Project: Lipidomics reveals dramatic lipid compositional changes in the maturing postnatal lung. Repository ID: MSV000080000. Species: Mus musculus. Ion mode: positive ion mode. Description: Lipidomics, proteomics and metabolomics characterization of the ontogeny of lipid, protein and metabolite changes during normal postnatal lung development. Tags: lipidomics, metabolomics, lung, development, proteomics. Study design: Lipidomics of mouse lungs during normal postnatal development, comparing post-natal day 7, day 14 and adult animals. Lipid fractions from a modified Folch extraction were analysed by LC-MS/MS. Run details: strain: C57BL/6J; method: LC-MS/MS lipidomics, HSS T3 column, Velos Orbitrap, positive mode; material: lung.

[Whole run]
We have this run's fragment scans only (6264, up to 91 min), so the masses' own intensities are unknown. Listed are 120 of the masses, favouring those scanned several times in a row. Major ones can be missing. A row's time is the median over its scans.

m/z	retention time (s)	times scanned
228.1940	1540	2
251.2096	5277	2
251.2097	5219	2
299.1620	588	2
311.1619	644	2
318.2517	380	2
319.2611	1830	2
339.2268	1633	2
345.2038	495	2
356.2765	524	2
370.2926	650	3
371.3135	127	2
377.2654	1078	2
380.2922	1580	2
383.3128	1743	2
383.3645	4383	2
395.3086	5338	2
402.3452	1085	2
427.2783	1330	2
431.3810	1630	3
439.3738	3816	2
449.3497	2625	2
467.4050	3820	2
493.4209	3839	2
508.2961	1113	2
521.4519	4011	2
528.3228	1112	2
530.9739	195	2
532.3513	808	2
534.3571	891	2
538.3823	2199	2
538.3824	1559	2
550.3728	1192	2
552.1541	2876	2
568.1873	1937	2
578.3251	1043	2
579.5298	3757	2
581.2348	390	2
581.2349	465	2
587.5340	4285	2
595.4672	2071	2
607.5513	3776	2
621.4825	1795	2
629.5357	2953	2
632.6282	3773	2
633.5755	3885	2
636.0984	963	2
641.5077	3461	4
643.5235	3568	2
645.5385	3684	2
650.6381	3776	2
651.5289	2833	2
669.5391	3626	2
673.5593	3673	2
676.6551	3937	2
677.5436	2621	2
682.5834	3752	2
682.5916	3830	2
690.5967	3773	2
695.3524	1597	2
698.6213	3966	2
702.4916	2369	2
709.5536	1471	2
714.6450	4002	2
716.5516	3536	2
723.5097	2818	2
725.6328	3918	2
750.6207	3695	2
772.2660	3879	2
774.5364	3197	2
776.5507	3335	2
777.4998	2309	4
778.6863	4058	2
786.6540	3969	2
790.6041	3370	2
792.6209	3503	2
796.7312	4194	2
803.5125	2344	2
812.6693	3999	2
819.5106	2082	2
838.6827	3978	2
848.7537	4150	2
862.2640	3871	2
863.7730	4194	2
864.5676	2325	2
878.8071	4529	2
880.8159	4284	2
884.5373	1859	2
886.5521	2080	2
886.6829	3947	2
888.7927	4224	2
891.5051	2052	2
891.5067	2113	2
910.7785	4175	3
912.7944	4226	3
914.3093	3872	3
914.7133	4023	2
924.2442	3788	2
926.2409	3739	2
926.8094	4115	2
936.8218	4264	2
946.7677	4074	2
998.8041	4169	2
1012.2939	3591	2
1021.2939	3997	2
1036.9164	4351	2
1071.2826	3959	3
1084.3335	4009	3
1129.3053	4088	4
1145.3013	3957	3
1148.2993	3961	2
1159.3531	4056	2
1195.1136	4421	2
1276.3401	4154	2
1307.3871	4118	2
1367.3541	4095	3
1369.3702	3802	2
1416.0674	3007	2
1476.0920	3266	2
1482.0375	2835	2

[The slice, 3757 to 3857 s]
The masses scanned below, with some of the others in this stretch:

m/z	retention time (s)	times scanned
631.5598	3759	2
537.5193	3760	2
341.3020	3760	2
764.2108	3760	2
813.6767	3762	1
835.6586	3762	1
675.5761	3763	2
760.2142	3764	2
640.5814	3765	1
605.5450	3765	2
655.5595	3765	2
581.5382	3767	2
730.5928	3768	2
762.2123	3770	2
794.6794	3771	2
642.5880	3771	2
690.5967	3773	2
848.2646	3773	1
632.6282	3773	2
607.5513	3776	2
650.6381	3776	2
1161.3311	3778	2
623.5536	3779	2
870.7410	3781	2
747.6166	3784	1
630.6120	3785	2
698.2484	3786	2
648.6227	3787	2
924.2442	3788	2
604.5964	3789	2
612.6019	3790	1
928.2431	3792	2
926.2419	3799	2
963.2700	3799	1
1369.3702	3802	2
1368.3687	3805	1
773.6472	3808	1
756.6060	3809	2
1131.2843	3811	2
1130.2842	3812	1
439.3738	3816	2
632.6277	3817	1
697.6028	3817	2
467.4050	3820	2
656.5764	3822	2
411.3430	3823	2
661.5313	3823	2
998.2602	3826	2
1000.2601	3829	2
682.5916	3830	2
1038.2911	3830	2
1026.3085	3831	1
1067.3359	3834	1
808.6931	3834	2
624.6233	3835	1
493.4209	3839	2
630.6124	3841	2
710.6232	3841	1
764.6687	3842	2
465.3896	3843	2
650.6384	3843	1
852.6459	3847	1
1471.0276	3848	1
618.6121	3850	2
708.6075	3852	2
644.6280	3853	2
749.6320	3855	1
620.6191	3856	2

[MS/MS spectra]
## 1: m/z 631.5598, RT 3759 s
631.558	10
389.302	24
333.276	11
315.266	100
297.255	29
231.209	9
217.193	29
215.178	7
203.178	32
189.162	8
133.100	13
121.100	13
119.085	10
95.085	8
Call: Composition C41H75O4+; not identified further. Likely class: Glycerolipids.
Peak assignments: 631.558 precursor; 389.302 C25H41O3+; 333.276 C22H37O2+; 315.266 C22H35O+; 297.255 C22H33+; 231.209 C17H27+; 217.193 C16H25+; 215.178 C16H23+; 203.178 C15H23+; 189.162 C14H21+; 133.100 C10H13+; 121.100 C9H13+; 119.085 C9H11+; 95.085 C7H11+

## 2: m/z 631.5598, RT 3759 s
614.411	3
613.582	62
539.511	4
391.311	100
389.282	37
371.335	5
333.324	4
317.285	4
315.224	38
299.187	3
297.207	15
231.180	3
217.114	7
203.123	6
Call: Ion formula probably C41H75O4+. Some main peaks are unassigned, so the spectrum may be mixed.

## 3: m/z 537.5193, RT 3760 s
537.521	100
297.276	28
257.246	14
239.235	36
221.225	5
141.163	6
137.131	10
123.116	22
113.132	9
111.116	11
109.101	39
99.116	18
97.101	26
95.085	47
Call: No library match. Candidate ion formulas, none certain: C35H69O3+, score 0.85. The first would be C35H68O3 as [M+H]+. Under C35H69O3+: fragment formulas: 297.276 C19H37O2+, 257.246 C16H33O2+, 239.235 C16H31O+, 221.225 C16H29+, 141.163 C10H21+, 137.131 C10H17+, 123.116 C9H15+, 113.132 C8H17+, 111.116 C8H15+, 109.101 C8H13+, 99.116 C7H15+, 97.101 C7H13+, 95.085 C7H11+.

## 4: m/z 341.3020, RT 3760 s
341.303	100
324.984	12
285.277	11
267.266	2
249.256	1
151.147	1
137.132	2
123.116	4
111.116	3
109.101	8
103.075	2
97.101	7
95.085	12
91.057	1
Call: Composition C21H41O3+; not identified further. Likely class: Glycerolipids.
Peak assignments: 341.303 precursor; 285.277 C18H37O2+ loss of C3H4O; 267.266 C18H35O+ loss of C3H6O2; 249.256 C18H33+ loss of C3H8O3; 151.147 C11H19+; 137.132 C10H17+; 123.116 C9H15+; 111.116 C8H15+; 109.101 C8H13+; 103.075 C5H11O2+; 97.101 C7H13+; 95.085 C7H11+

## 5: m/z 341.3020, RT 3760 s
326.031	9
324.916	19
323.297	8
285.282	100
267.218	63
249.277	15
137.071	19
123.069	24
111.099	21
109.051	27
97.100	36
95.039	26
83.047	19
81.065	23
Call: Composition C21H41O3+; not identified further. This scan alone may not settle the call. Some main peaks are unassigned, so the spectrum may be mixed.

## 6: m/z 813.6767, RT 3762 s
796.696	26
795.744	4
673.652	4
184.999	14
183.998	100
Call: Composition C47H94N2O6P+; not identified further. Another ion of the same compound would help confirm this. Some main peaks are unassigned, so the spectrum may be mixed.

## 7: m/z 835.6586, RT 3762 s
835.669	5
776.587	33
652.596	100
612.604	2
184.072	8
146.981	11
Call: C47H93N2NaO6P+; most likely C47H93N2O6P as [M+Na]+. No structure assigned. Likely class: Sphingolipids.
Peak assignments: 835.669 precursor; 776.587 C44H84NNaO6P+ loss of C3H9N; 146.981 C2H5NaO4P+

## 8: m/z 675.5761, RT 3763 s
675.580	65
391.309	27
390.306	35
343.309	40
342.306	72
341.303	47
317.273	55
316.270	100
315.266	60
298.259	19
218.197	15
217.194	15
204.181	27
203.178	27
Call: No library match. Formula: undetermined.

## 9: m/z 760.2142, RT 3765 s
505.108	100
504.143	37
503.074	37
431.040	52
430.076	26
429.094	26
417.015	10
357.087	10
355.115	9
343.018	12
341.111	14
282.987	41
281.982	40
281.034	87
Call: Likely siloxane background ion. This scan alone may not settle the call.

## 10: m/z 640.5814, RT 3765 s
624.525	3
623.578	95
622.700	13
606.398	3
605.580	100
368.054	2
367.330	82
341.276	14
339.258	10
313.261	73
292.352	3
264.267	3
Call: Ion formula probably C39H78NO5+.

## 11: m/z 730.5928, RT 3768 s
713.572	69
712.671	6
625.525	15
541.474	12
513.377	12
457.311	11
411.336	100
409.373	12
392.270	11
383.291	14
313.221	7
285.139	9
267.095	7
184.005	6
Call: Ion formula probably C45H80NO6+. This scan alone may not settle the call.

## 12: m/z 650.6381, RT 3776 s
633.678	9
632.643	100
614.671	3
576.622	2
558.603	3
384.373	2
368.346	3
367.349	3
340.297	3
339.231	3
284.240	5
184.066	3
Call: Composition C42H84NO3+; not identified further. This scan alone may not settle the call. Some main peaks are unassigned, so the spectrum may be mixed.

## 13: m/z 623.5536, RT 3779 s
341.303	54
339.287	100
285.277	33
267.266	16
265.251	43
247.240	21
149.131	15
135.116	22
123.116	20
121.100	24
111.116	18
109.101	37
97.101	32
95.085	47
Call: Ion formula probably C39H75O5+.
Peak assignments: 341.303 C21H41O3+; 339.287 C21H39O3+; 285.277 C18H37O2+; 267.266 C18H35O+; 265.251 C18H33O+; 247.240 C18H31+; 149.131 C11H17+; 135.116 C10H15+; 123.116 C9H15+; 121.100 C9H13+; 111.116 C8H15+; 109.101 C8H13+; 97.101 C7H13+; 95.085 C7H11+

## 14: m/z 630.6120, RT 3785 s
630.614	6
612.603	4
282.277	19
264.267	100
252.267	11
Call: Lipid: Cer 18:1;O2/24:1 (C42H81NO3, [M+H-H2O]+).
Peak assignments: 630.614 precursor; 282.277 C18H36NO+; 264.267 C18H34N+; 252.267 C17H34N+

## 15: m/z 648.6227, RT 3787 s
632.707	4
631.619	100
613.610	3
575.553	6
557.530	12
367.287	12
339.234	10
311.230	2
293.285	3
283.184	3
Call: Ion formula probably C42H82NO3+. Some main peaks are unassigned, so the spectrum may be mixed.

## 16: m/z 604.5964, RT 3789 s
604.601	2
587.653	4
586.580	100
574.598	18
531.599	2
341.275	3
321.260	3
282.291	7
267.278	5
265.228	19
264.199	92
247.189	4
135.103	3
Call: Composition C40H78NO2+; not identified further. This scan alone may not settle the call.

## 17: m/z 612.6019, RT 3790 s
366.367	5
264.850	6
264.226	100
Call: Composition C42H78NO+; not identified further. Another ion of the same compound would help confirm this. Some main peaks are unassigned, so the spectrum may be mixed.

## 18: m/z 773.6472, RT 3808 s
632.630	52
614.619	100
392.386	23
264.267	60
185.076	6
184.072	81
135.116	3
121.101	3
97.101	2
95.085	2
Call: Composition C44H90N2O6P+; not identified further. Likely class: Organic phosphoric acids and derivatives.
Peak assignments: 632.630 C42H82NO2+; 614.619 C42H80NO+; 392.386 C26H50NO+; 264.267 C18H34N+; 184.072 C5H15NO4P+

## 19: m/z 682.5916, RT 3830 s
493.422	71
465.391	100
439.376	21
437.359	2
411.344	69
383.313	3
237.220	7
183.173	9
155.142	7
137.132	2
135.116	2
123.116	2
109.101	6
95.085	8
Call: triacylglycerol; TG 38:1; C41H76O6; [M+NH4]+.
Peak assignments: 493.422 C31H57O4+; 465.391 C29H53O4+; 439.376 C27H51O4+; 411.344 C25H47O4+; 237.220 C16H29O+; 183.173 C12H23O+; 155.142 C10H19O+; 109.101 C8H13+; 95.085 C7H11+

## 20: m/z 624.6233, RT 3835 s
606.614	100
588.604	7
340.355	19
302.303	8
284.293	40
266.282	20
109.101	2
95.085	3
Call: [M+H]+ of Cer 40:0;O2, C40H81NO3; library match, given at the level the spectrum supports. (ceramide).
Peak assignments: 606.614 C40H80NO2+ loss of H2O; 588.604 C40H78NO+ loss of 2 H2O; 340.355 C22H46NO+; 302.303 C18H40NO2+; 284.293 C18H38NO+; 266.282 C18H36N+; 109.101 C8H13+; 95.085 C7H11+

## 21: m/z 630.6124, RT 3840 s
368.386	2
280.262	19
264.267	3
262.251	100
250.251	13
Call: Composition C42H80NO2+; not identified further. Likely class: Fatty Acyls.
Peak assignments: 280.262 C18H34NO+; 262.251 C18H32N+; 250.251 C17H32N+

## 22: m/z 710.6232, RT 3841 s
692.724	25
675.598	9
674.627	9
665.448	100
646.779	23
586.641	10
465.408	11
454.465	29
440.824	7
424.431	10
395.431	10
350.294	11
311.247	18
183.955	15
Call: Ion formula probably C43H84NO6+.

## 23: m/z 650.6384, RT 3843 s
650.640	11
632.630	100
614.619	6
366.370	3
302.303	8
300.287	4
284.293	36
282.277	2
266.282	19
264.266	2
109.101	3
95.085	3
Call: Composition C42H84NO3+; not identified further. Likely class: Sphingolipids.
Peak assignments: 650.640 precursor; 632.630 C42H82NO2+ loss of H2O; 614.619 C42H80NO+ loss of 2 H2O; 302.303 C18H40NO2+; 284.293 C18H38NO+; 266.282 C18H36N+

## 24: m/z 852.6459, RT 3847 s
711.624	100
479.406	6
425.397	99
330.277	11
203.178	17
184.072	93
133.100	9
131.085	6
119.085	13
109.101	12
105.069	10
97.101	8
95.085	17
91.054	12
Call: Composition C49H91NO8P+; not identified further. Likely class: Glycerophospholipids.
Peak assignments: 711.624 C47H83O4+; 479.406 C30H55O4+; 425.397 C27H53O3+; 330.277 C22H36NO+; 203.178 C15H23+; 184.072 C5H15NO4P+; 133.100 C10H13+; 131.085 C10H11+; 119.085 C9H11+; 109.101 C8H13+; 105.069 C8H9+; 97.101 C7H13+; 95.085 C7H11+; 91.054 C7H7+

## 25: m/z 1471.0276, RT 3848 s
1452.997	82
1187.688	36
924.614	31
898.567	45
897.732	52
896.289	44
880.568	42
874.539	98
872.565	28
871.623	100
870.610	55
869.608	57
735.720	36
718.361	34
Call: Ion formula probably C81H150NO17P2+. Some main peaks are unassigned, so the spectrum may be mixed.

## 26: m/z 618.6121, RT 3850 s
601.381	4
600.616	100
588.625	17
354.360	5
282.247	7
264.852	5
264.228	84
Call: Composition C41H80NO2+; not identified further. This scan alone may not settle the call. Some main peaks are unassigned, so the spectrum may be mixed.

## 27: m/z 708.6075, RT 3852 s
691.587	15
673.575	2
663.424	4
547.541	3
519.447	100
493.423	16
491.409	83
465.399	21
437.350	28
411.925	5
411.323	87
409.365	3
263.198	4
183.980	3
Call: Composition C43H82NO6+; not identified further.
Peak assignments: 493.423 C31H57O4+; 491.409 C31H55O4+

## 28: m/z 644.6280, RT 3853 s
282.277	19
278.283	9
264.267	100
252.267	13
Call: The fragments point to ceramide: Cer 18:1;O2/25:1, C43H83NO3, [M+H-H2O]+.
Peak assignments: 282.277 C18H36NO+; 278.283 C19H36N+; 264.267 C18H34N+; 252.267 C17H34N+

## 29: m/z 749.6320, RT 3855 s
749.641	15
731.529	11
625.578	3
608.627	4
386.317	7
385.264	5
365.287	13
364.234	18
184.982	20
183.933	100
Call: Ion formula probably C45H85N2O6+. Another ion of the same compound would help confirm this. Some main peaks are unassigned, so the spectrum may be mixed.

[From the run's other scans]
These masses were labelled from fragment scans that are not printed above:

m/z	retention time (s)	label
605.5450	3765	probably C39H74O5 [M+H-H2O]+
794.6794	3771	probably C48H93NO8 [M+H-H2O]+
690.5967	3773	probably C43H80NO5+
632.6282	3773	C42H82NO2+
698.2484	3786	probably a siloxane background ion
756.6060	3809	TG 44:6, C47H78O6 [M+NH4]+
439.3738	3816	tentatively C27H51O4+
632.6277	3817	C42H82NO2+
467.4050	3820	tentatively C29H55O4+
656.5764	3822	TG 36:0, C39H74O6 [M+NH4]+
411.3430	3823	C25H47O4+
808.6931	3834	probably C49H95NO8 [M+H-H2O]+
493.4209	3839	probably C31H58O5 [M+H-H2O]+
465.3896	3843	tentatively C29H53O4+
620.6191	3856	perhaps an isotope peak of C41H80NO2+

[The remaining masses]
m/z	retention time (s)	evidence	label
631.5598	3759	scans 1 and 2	C41H75O4+
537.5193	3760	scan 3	unknown
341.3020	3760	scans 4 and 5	C21H41O3+
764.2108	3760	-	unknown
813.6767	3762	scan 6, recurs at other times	probably C47H94N2O6P+ (the spectrum may be mixed) (perhaps background, or a peak's tail)
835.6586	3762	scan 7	probably C47H93N2O6P [M+Na]+
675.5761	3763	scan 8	unknown
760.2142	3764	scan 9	probably a siloxane background ion
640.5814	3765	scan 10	tentatively C39H78NO5+
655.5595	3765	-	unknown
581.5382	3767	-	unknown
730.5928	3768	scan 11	tentatively C45H80NO6+
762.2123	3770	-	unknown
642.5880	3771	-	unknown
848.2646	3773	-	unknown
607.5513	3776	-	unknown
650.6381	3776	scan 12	probably C42H84NO3+ (the spectrum may be mixed)
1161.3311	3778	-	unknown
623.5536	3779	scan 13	tentatively C39H75O5+
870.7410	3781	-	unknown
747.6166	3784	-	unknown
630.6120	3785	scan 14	Cer 18:1;O2/24:1, C42H81NO3 [M+H-H2O]+
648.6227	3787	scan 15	tentatively C42H82NO3+ (the spectrum may be mixed)
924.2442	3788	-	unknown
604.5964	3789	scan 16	probably C40H78NO2+
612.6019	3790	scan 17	probably C42H78NO+ (the spectrum may be mixed)
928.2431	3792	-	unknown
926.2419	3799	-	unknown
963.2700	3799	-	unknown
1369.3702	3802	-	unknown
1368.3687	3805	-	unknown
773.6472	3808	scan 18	C44H90N2O6P+
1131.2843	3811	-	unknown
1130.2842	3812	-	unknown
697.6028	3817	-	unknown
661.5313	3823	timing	probably [M+Na]+ of the molecule that gives 656.5764 (TG 36:0)
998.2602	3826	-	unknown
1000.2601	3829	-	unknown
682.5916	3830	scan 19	TG 38:1, C41H76O6 [M+NH4]+
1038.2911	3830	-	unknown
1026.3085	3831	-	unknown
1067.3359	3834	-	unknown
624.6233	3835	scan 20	putatively Cer 40:0;O2, C40H81NO3 [M+H]+
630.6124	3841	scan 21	C42H80NO2+
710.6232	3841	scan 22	tentatively C43H84NO6+
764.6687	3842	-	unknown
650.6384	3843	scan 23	C42H84NO3+
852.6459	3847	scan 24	C49H91NO8P+
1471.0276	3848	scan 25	tentatively C81H150NO17P2+ (the spectrum may be mixed)
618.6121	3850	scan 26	probably C41H80NO2+ (the spectrum may be mixed)
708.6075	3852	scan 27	C43H82NO6+
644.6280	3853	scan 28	Cer 18:1;O2/25:1, C43H83NO3 [M+H-H2O]+
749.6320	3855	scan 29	tentatively C45H85N2O6+ (the spectrum may be mixed)

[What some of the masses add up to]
- At 3822 s, 2 masses probably come from one molecule, TG 36:0 (C39H74O6): 656.5764 [M+NH4]+ and 661.5313 [M+Na]+.